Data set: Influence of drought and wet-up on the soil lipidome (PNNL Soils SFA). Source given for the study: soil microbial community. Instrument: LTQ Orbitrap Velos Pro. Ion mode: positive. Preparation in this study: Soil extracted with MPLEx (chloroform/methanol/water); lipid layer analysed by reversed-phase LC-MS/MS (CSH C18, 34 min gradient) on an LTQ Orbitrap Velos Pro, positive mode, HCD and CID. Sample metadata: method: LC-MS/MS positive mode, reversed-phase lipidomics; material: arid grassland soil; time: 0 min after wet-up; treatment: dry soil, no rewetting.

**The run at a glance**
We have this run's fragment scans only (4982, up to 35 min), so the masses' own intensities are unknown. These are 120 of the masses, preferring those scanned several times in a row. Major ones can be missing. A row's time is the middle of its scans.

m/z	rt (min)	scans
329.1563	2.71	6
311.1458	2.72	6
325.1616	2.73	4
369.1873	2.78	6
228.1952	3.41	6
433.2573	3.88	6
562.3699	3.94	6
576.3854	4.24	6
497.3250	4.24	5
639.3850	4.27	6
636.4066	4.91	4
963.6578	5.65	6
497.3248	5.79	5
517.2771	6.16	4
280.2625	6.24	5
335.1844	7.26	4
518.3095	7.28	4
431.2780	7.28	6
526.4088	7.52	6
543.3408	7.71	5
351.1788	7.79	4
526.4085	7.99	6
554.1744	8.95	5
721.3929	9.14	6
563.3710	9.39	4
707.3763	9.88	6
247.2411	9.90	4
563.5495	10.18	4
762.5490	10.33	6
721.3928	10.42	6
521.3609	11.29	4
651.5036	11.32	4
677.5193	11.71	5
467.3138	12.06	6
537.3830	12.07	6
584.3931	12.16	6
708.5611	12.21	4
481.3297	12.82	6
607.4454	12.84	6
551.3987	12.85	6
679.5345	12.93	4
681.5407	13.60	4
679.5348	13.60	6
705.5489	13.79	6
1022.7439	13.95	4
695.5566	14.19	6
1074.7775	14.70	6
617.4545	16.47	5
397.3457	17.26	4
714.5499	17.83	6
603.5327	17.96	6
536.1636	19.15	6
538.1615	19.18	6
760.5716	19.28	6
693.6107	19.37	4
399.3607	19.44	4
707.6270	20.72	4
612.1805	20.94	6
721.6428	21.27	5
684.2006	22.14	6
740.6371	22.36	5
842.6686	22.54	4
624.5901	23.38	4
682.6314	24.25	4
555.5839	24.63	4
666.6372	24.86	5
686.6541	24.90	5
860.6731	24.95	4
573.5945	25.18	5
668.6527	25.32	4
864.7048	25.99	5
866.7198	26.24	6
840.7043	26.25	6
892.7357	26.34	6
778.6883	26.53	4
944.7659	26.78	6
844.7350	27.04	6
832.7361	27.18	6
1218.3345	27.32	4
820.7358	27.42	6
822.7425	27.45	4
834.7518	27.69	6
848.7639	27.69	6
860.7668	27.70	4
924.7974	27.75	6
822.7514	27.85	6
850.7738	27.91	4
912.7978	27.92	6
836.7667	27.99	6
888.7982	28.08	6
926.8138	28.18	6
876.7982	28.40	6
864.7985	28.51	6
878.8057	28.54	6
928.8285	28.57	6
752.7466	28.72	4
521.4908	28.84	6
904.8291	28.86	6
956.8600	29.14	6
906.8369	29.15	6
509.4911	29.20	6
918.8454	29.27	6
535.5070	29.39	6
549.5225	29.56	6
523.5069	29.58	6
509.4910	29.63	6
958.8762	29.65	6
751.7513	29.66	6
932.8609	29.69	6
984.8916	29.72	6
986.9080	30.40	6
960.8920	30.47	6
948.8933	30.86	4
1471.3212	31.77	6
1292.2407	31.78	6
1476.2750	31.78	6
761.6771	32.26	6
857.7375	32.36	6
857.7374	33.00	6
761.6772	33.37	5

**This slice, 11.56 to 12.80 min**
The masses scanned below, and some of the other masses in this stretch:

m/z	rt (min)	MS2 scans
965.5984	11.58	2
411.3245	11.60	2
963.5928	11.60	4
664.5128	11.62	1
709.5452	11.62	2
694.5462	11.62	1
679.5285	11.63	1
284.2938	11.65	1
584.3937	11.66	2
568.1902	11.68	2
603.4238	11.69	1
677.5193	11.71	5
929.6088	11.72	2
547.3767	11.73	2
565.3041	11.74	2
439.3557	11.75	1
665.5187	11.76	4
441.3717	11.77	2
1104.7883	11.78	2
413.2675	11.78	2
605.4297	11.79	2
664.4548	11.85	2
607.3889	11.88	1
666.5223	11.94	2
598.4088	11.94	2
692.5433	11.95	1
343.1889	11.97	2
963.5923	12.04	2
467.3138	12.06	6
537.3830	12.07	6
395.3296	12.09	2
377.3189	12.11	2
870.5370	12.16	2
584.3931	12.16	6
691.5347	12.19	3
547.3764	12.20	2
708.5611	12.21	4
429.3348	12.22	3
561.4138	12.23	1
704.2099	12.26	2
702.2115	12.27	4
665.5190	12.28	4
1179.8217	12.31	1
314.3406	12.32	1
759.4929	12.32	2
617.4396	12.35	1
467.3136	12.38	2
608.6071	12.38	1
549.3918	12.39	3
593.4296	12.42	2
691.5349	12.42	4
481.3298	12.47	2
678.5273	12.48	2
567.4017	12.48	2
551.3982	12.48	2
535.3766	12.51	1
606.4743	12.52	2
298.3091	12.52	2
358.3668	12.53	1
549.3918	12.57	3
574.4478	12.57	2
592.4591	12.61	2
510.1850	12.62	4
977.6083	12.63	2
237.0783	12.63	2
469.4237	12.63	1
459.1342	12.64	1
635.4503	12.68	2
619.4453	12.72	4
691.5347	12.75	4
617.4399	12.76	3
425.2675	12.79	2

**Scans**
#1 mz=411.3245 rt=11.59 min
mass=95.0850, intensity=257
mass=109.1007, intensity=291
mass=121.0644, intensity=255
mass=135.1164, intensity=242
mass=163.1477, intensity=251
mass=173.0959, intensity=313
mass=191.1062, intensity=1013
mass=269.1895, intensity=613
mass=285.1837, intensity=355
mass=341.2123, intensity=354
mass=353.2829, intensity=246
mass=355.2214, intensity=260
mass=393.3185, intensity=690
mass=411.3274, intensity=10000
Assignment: Small ions: 163.1477 C12H19+, 135.1164 C10H15+, 121.0644 C8H9O+, 109.1007 C8H13+, 95.0850 C7H11+.

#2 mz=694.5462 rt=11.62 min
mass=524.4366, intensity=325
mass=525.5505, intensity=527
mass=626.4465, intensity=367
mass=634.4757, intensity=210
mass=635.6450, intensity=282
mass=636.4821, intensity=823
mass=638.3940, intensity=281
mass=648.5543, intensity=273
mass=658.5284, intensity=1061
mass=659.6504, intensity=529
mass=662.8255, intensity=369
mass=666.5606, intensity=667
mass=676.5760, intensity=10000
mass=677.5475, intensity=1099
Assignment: Reads as inorganic or metal-containing ion.

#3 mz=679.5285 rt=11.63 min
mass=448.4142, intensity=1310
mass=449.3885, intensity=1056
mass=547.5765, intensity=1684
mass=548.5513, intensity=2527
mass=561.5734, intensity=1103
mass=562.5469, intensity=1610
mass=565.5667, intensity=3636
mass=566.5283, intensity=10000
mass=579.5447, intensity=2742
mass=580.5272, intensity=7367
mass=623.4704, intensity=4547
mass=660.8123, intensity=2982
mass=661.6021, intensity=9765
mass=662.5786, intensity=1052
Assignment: Reads as inorganic or metal-containing ion.

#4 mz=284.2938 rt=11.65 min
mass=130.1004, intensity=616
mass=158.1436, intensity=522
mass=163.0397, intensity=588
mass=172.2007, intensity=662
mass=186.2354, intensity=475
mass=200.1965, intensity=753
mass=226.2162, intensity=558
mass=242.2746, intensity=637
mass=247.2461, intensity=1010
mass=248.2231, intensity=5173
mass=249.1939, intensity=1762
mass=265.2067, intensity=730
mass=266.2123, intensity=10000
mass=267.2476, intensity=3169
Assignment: Best ion formula, uncertain: C18H38NO+. Much of the strong signal is not assigned to this ion.

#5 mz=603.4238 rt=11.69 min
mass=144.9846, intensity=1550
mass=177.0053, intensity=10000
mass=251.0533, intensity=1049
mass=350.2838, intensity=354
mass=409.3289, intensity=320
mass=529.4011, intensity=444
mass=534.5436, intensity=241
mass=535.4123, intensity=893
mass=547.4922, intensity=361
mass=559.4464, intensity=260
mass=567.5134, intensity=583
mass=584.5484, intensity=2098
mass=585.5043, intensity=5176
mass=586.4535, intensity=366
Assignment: Best ion formula, uncertain: C36H59O7+. A better scan would help confirm this. Much of the strong signal is not assigned to this ion.

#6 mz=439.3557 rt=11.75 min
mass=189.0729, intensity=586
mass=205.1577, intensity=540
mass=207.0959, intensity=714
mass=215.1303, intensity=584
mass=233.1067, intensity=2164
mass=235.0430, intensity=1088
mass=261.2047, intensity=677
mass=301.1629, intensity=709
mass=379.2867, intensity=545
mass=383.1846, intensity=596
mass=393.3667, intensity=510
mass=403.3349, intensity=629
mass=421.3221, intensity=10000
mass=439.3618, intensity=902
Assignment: Best ion formula, uncertain: C30H47O2+. A better scan would help confirm this. Much of the strong signal is not assigned to this ion.

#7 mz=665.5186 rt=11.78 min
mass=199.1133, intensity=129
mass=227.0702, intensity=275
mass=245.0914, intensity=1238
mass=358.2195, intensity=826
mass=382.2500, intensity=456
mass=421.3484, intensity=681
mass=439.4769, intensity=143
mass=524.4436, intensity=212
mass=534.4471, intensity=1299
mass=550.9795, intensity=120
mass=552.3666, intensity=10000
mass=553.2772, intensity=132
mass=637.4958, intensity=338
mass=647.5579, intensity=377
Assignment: Best ion formula, uncertain: C37H69N4O6+. A better scan would help confirm this. Much of the strong signal is not assigned to this ion.

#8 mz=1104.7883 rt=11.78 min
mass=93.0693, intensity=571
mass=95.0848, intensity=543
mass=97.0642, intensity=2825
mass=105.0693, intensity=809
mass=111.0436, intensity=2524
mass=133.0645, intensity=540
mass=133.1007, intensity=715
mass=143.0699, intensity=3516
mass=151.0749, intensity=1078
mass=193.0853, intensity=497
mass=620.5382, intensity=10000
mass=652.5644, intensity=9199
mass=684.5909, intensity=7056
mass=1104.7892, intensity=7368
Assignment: Small ions: 143.0699 C7H11O3+, 133.1007 C10H13+, 111.0436 C6H7O2+, 105.0693 C8H9+, 97.0642 C6H9O+, 95.0848 C7H11+, 93.0693 C7H9+.

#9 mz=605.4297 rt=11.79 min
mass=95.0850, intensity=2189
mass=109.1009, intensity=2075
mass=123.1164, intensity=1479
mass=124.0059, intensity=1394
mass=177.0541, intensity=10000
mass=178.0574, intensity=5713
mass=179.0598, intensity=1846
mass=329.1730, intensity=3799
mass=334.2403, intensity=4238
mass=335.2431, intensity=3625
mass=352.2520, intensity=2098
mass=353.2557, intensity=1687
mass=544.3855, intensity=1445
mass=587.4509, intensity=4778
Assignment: Small ions: 123.1164 C9H15+, 109.1009 C8H13+, 95.0850 C7H11+.

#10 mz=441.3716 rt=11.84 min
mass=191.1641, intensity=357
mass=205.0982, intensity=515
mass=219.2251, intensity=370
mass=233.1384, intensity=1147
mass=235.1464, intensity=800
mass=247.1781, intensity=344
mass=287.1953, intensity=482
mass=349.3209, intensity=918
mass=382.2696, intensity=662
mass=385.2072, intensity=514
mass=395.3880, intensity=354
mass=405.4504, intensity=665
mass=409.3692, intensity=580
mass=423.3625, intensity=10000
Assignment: Likely formula C30H48O2 ([M+H]+, ion C30H49O2+).
Peaks:
423.3625: C30H47O+ (H2O lost)
Possible structures for C30H48O2 [M+H]+ (probability):
4,4-dimethyl-14a-formyl-5a-cholesta-8,24-dien-3b-ol, CC(C)=CCCC(C)C1CCC2(C=O)C3=C(CCC12C)C1(C)CCC(O)C(C)(C)C1CC3 (0.07)
Soyaspongenol C, CC1(C)C=CC2(C)CCC3(C)C(=CCC4C5(C)CCC(O)C(C)(CO)C5CCC43C)C2C1 (0.03)
CC(C)=CCCC(C)C1CC(O)C2(C)C3=CCC4C(C)(CCC(O)C4(C)C)C3=CCC12C (0.03)
something else (0.87)

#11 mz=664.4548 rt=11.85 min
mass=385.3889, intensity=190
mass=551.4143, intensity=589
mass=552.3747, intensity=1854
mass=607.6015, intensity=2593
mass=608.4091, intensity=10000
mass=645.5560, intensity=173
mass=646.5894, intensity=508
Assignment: Best ion formula, uncertain: C42H64O4P+. What was isolated is the M+1 isotope of that ion.

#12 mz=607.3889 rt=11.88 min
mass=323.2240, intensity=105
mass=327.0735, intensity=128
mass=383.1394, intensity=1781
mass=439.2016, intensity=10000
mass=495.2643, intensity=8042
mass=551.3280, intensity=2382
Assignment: Likely formula C38H55O4P ([M+H]+, ion C38H56O4P+). Likely class: Organic phosphoric acids and derivatives.
Peaks:
383.1394: C22H24O4P+
439.2016: C26H32O4P+
495.2643: C30H40O4P+
551.3280: C34H48O4P+ (C4H8 lost)
Possible structures for C38H55O4P [M+H]+ (probability):
CC(C)(C)c1ccc(OP(=O)(Oc2ccc(C(C)(C)C)cc2C(C)(C)C)Oc2ccc(C(C)(C)C)cc2C(C)(C)C)cc1 (in silico) (0.16)
(2-tert-butylphenyl) bis(2,4-ditert-butylphenyl) phosphate, CC(C)(C)c1ccc(OP(=O)(Oc2ccccc2C(C)(C)C)Oc2ccc(C(C)(C)C)cc2C(C)(C)C)c(C(C)(C)C)c1 (0.04)
something else (0.80)

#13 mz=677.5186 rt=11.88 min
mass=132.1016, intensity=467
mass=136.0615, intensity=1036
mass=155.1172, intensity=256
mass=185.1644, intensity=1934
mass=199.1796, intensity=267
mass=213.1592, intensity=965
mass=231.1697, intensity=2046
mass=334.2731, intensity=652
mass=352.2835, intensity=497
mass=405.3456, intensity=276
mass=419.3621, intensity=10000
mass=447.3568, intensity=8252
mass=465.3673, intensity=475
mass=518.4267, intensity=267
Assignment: Candidate ion formulas, none certain: C38H69N4O6+, score 0.18. Small ions: 136.0615 C5H6N5+.

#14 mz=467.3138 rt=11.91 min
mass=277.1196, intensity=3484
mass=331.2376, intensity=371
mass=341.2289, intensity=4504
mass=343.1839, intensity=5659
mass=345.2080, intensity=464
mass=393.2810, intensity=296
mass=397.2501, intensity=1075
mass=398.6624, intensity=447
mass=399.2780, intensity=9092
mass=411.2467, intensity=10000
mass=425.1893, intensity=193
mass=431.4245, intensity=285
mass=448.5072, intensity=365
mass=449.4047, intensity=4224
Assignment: Best ion formula, uncertain: C30H43O4+. A better scan would help confirm this. Much of the strong signal is not assigned to this ion.

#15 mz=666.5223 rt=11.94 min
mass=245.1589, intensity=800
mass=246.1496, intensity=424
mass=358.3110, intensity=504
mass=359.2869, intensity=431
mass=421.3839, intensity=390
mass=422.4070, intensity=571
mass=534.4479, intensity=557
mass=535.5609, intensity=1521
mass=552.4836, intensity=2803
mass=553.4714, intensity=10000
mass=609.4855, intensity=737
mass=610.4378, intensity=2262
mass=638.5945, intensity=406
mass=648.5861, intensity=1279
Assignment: Best ion formula, uncertain: C37H69N4O6+. What was isolated is the M+1 isotope of that ion.

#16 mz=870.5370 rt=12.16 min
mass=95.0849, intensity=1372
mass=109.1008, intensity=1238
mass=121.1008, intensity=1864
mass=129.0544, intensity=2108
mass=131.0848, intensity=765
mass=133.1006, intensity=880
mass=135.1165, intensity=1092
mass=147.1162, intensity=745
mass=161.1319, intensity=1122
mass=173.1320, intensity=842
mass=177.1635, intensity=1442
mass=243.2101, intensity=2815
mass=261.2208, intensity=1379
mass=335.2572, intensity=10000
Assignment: Small ions: 173.1320 C13H17+, 161.1319 C12H17+, 147.1162 C11H15+, 135.1165 C10H15+, 133.1006 C10H13+, 131.0848 C10H11+, 129.0544 C6H9O3+, 121.1008 C9H13+, 109.1008 C8H13+, 95.0849 C7H11+.

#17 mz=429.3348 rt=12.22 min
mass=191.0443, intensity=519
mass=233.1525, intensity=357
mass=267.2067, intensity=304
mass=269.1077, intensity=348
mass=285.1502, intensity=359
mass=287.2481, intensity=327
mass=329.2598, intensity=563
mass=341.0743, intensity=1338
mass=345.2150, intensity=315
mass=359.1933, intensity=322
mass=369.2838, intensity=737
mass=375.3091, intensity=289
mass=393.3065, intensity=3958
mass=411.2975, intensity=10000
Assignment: Best ion formula, uncertain: C28H45O3+. Much of the strong signal is not assigned to this ion.

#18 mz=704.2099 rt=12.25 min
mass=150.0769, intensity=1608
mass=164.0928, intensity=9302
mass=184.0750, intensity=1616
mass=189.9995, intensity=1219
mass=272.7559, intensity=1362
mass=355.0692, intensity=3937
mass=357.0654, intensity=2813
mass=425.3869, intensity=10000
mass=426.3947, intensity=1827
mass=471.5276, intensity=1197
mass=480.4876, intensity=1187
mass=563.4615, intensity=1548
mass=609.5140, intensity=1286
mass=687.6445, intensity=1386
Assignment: Small ions: 164.0928 C7H10N5+, 150.0769 C6H8N5+.

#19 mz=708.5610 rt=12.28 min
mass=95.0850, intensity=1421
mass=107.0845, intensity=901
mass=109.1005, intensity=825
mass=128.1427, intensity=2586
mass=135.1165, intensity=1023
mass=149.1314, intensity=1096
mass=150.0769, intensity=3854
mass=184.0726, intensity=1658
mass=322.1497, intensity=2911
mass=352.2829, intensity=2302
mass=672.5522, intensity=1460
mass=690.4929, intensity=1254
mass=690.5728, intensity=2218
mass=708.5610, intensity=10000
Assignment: Small ions: 150.0769 C6H8N5+, 149.1314 C11H17+, 135.1165 C10H15+, 128.1427 C8H18N+, 109.1005 C8H13+, 95.0850 C7H11+.

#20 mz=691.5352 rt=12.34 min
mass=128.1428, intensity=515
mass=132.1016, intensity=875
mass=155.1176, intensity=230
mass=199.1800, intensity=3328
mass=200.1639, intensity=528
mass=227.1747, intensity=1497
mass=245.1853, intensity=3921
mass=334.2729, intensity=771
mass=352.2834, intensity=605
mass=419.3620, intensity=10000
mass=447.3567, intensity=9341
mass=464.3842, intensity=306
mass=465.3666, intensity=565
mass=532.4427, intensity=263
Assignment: Best ion formula, uncertain: C39H71N4O6+.
Peaks:
128.1428: C8H18N+
132.1016: C6H14NO2+
199.1800: C11H23N2O+
200.1639: C11H22NO2+
227.1747: C12H23N2O2+
245.1853: C12H25N2O3+
334.2729: C21H36NO2+
352.2834: C21H38NO3+
419.3620: C26H47N2O2+
447.3567: C27H47N2O3+
465.3666: C27H49N2O4+

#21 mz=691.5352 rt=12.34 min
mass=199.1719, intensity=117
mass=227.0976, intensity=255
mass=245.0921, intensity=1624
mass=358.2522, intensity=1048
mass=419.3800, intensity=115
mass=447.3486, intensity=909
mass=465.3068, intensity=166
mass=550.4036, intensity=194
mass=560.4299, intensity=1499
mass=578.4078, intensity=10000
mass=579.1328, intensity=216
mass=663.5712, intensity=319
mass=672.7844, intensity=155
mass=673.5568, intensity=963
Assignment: Reads as inorganic or metal-containing ion. A better scan would help confirm this.

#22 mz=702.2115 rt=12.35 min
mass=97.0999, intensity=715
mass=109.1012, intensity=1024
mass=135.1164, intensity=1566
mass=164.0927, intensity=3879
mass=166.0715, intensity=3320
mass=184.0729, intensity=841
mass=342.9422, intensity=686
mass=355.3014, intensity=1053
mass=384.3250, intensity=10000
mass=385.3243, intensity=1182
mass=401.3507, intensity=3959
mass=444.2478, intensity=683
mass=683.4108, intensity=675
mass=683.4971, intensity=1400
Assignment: Small ions: 166.0715 C6H8N5O+, 164.0927 C7H10N5+, 135.1164 C10H15+, 109.1012 C8H13+.

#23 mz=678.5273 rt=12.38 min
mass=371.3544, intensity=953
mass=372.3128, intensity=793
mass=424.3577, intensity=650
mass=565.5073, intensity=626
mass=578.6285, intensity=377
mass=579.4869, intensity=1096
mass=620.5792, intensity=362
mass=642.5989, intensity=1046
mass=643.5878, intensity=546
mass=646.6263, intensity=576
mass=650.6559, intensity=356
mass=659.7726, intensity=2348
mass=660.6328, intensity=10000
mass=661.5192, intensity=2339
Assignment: Reads as inorganic or metal-containing ion.

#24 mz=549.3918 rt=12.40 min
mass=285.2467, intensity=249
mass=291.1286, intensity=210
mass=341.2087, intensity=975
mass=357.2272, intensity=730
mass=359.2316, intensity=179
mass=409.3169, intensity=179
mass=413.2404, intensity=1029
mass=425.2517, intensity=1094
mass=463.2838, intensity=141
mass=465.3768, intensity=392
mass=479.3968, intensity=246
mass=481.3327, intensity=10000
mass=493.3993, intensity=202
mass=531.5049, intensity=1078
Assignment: Best ion formula, uncertain: C36H53O4+. A better scan would help confirm this.

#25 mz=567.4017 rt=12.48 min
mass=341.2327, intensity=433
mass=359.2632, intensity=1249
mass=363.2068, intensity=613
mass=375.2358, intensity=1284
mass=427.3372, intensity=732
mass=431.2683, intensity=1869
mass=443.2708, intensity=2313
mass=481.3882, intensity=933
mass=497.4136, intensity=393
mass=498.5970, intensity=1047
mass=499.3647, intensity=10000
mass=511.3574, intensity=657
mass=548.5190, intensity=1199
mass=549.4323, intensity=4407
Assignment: Best ion formula, uncertain: C36H55O5+. A better scan would help confirm this. Much of the strong signal is not assigned to this ion.

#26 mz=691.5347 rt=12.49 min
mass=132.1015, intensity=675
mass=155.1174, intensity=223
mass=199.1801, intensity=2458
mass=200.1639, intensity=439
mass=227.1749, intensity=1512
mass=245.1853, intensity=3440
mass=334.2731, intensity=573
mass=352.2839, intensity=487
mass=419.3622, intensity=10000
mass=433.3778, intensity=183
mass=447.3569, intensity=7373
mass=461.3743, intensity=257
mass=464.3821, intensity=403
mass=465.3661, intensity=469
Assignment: Best ion formula, uncertain: C39H71N4O6+.
Peaks:
132.1015: C6H14NO2+
199.1801: C11H23N2O+
200.1639: C11H22NO2+
227.1749: C12H23N2O2+
245.1853: C12H25N2O3+
334.2731: C21H36NO2+
352.2839: C21H38NO3+
419.3622: C26H47N2O2+
447.3569: C27H47N2O3+
464.3821: C27H50N3O3+
465.3661: C27H49N2O4+

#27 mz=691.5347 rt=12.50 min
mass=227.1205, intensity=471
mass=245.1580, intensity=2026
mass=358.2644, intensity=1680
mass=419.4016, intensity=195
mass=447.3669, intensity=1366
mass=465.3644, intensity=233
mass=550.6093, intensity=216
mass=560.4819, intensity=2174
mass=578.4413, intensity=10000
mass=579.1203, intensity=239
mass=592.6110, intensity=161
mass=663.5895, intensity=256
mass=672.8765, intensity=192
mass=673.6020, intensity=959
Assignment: Reads as inorganic or metal-containing ion. A better scan would help confirm this.

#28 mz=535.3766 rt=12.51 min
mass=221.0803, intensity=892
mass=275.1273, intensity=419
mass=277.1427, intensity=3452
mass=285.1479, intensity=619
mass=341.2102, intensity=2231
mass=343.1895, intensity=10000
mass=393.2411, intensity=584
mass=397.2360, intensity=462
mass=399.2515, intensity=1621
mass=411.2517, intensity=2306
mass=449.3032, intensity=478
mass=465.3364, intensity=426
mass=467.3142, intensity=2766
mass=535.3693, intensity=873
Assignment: Best ion formula, uncertain: C35H51O4+. Likely class: Prenol lipids.
Peaks:
221.0803: C12H13O4+
275.1273: C16H19O4+
277.1427: C16H21O4+
285.1479: C18H21O3+
341.2102: C22H29O3+
343.1895: C21H27O4+
393.2411: C26H33O3+
397.2360: C25H33O4+
399.2515: C25H35O4+
411.2517: C26H35O4+
449.3032: C30H41O3+ (C5H10O lost)
465.3364: C31H45O3+ (C4H6O lost)
467.3142: C30H43O4+ (C5H8 lost)

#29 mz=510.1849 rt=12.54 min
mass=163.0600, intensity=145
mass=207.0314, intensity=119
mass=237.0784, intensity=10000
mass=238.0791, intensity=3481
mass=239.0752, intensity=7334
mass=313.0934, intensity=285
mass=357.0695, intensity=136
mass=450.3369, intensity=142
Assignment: Candidate ion formulas, none certain: C26H28N3O8+, score 0.27.

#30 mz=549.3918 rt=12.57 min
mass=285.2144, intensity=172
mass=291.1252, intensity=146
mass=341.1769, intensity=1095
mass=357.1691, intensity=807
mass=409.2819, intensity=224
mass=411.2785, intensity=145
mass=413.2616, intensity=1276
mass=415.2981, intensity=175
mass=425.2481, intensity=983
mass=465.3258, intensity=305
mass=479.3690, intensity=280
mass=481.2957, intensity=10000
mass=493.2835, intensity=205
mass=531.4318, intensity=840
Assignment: Best ion formula, uncertain: C36H53O4+. A better scan would help confirm this. Much of the strong signal is not assigned to this ion.

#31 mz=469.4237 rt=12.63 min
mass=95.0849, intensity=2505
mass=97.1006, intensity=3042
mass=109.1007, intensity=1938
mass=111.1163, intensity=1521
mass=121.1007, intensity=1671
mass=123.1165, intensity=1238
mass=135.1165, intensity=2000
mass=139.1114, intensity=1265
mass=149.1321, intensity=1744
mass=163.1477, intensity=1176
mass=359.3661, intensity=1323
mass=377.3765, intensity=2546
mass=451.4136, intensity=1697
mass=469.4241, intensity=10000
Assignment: A weak lead: MG 26:1, C29H56O4, [M+H]+.
Peaks:
95.0849: C7H11+
97.1006: C7H13+
109.1007: C8H13+
111.1163: C8H15+
121.1007: C9H13+
123.1165: C9H15+
135.1165: C10H15+
139.1114: C9H15O+
149.1321: C11H17+
163.1477: C12H19+
359.3661: C26H47+
377.3765: C26H49O+ (C3H8O3 lost)
451.4136: C29H55O3+ (H2O lost)
469.4241: C29H57O4+ (precursor)

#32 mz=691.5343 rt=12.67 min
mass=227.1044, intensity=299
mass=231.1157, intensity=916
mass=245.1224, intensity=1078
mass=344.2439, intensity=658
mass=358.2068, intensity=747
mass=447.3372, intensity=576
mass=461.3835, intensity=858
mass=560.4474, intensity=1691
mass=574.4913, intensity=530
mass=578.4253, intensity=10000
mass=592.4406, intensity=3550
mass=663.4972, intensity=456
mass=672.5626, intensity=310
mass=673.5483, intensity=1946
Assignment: Reads as inorganic or metal-containing ion. A better scan would help confirm this.

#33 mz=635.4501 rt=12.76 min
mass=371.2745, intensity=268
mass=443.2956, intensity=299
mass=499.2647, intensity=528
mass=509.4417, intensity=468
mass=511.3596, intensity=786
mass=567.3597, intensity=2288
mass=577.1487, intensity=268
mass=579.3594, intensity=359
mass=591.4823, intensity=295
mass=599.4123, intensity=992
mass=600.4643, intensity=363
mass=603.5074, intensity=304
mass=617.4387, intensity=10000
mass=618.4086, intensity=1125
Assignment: Best ion formula, uncertain: C37H63O8+.
Peaks:
511.3596: C29H51O7+
617.4387: C37H61O7+ (H2O lost)

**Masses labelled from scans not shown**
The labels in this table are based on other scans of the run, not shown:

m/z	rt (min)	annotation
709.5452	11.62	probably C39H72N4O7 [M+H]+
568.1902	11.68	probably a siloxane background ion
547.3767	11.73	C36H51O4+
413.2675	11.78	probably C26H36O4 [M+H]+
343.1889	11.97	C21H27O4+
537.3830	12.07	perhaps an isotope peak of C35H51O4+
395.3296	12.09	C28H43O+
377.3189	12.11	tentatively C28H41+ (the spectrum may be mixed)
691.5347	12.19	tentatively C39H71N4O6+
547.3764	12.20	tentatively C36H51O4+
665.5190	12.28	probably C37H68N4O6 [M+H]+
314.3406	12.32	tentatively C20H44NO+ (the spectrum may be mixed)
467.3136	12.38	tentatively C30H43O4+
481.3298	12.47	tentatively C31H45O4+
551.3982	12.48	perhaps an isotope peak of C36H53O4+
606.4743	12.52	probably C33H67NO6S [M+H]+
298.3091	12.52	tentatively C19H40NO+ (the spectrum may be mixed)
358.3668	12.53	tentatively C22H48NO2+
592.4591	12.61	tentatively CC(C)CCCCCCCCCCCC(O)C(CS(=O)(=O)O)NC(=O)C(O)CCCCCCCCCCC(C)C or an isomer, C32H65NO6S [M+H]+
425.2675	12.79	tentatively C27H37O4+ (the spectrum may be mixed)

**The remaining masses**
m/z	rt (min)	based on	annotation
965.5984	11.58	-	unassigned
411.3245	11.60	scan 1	unassigned
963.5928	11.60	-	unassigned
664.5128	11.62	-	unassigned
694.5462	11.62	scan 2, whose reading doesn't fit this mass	unassigned
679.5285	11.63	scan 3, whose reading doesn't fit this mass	unassigned
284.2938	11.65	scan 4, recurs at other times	tentatively C18H38NO+ (the spectrum may be mixed) (perhaps background, or a peak's tail)
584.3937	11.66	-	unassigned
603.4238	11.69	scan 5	tentatively C36H59O7+ (the spectrum may be mixed)
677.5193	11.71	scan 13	unassigned
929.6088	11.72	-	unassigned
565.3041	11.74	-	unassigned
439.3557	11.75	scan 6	tentatively C30H47O2+ (the spectrum may be mixed)
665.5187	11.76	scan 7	tentatively C37H69N4O6+ (the spectrum may be mixed)
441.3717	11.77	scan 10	probably C30H48O2 [M+H]+
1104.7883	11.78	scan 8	unassigned
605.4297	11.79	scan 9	unassigned
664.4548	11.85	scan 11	perhaps an isotope peak of C42H64O4P+
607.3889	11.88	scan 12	probably C38H55O4P [M+H]+
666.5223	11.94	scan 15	perhaps an isotope peak of C37H69N4O6+
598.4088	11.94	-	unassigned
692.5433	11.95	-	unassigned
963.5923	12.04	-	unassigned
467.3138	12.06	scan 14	tentatively C30H43O4+ (the spectrum may be mixed)
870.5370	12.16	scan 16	unassigned
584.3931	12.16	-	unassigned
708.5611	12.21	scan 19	unassigned
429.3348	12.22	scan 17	tentatively C28H45O3+ (the spectrum may be mixed)
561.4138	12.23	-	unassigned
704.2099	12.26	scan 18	unassigned
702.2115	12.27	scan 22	unassigned
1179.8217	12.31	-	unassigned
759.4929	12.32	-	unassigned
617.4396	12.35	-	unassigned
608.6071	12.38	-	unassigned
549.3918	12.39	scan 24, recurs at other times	tentatively C36H53O4+ (perhaps background, or a peak's tail)
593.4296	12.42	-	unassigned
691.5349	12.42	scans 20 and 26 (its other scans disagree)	tentatively C39H71N4O6+
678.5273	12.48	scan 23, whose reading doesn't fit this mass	unassigned
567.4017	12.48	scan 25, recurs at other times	tentatively C36H55O5+ (the spectrum may be mixed) (perhaps background, or a peak's tail)
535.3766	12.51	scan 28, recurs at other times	tentatively C35H51O4+ (perhaps background, or a peak's tail)
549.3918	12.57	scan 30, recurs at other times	tentatively C36H53O4+ (the spectrum may be mixed) (perhaps background, or a peak's tail)
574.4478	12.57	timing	probably [M+H-H2O]+ of the molecule that gives 592.4591 (C32H65NO6S)
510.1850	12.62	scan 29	unassigned
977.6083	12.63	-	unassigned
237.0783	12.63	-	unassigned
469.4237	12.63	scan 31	tentatively MG 26:1, C29H56O4 [M+H]+
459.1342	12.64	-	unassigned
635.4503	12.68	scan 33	tentatively C37H63O8+
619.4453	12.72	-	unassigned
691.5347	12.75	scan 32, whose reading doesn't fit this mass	unassigned
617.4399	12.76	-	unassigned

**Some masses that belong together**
- At 12.61 min, 2 masses probably come from one molecule, tentatively CC(C)CCCCCCCCCCCC(O)C(CS(=O)(=O)O)NC(=O)C(O)CCCCCCCCCCC(C)C or an isomer (C32H65NO6S): 592.4591 [M+H]+ and 574.4478 [M+H-H2O]+.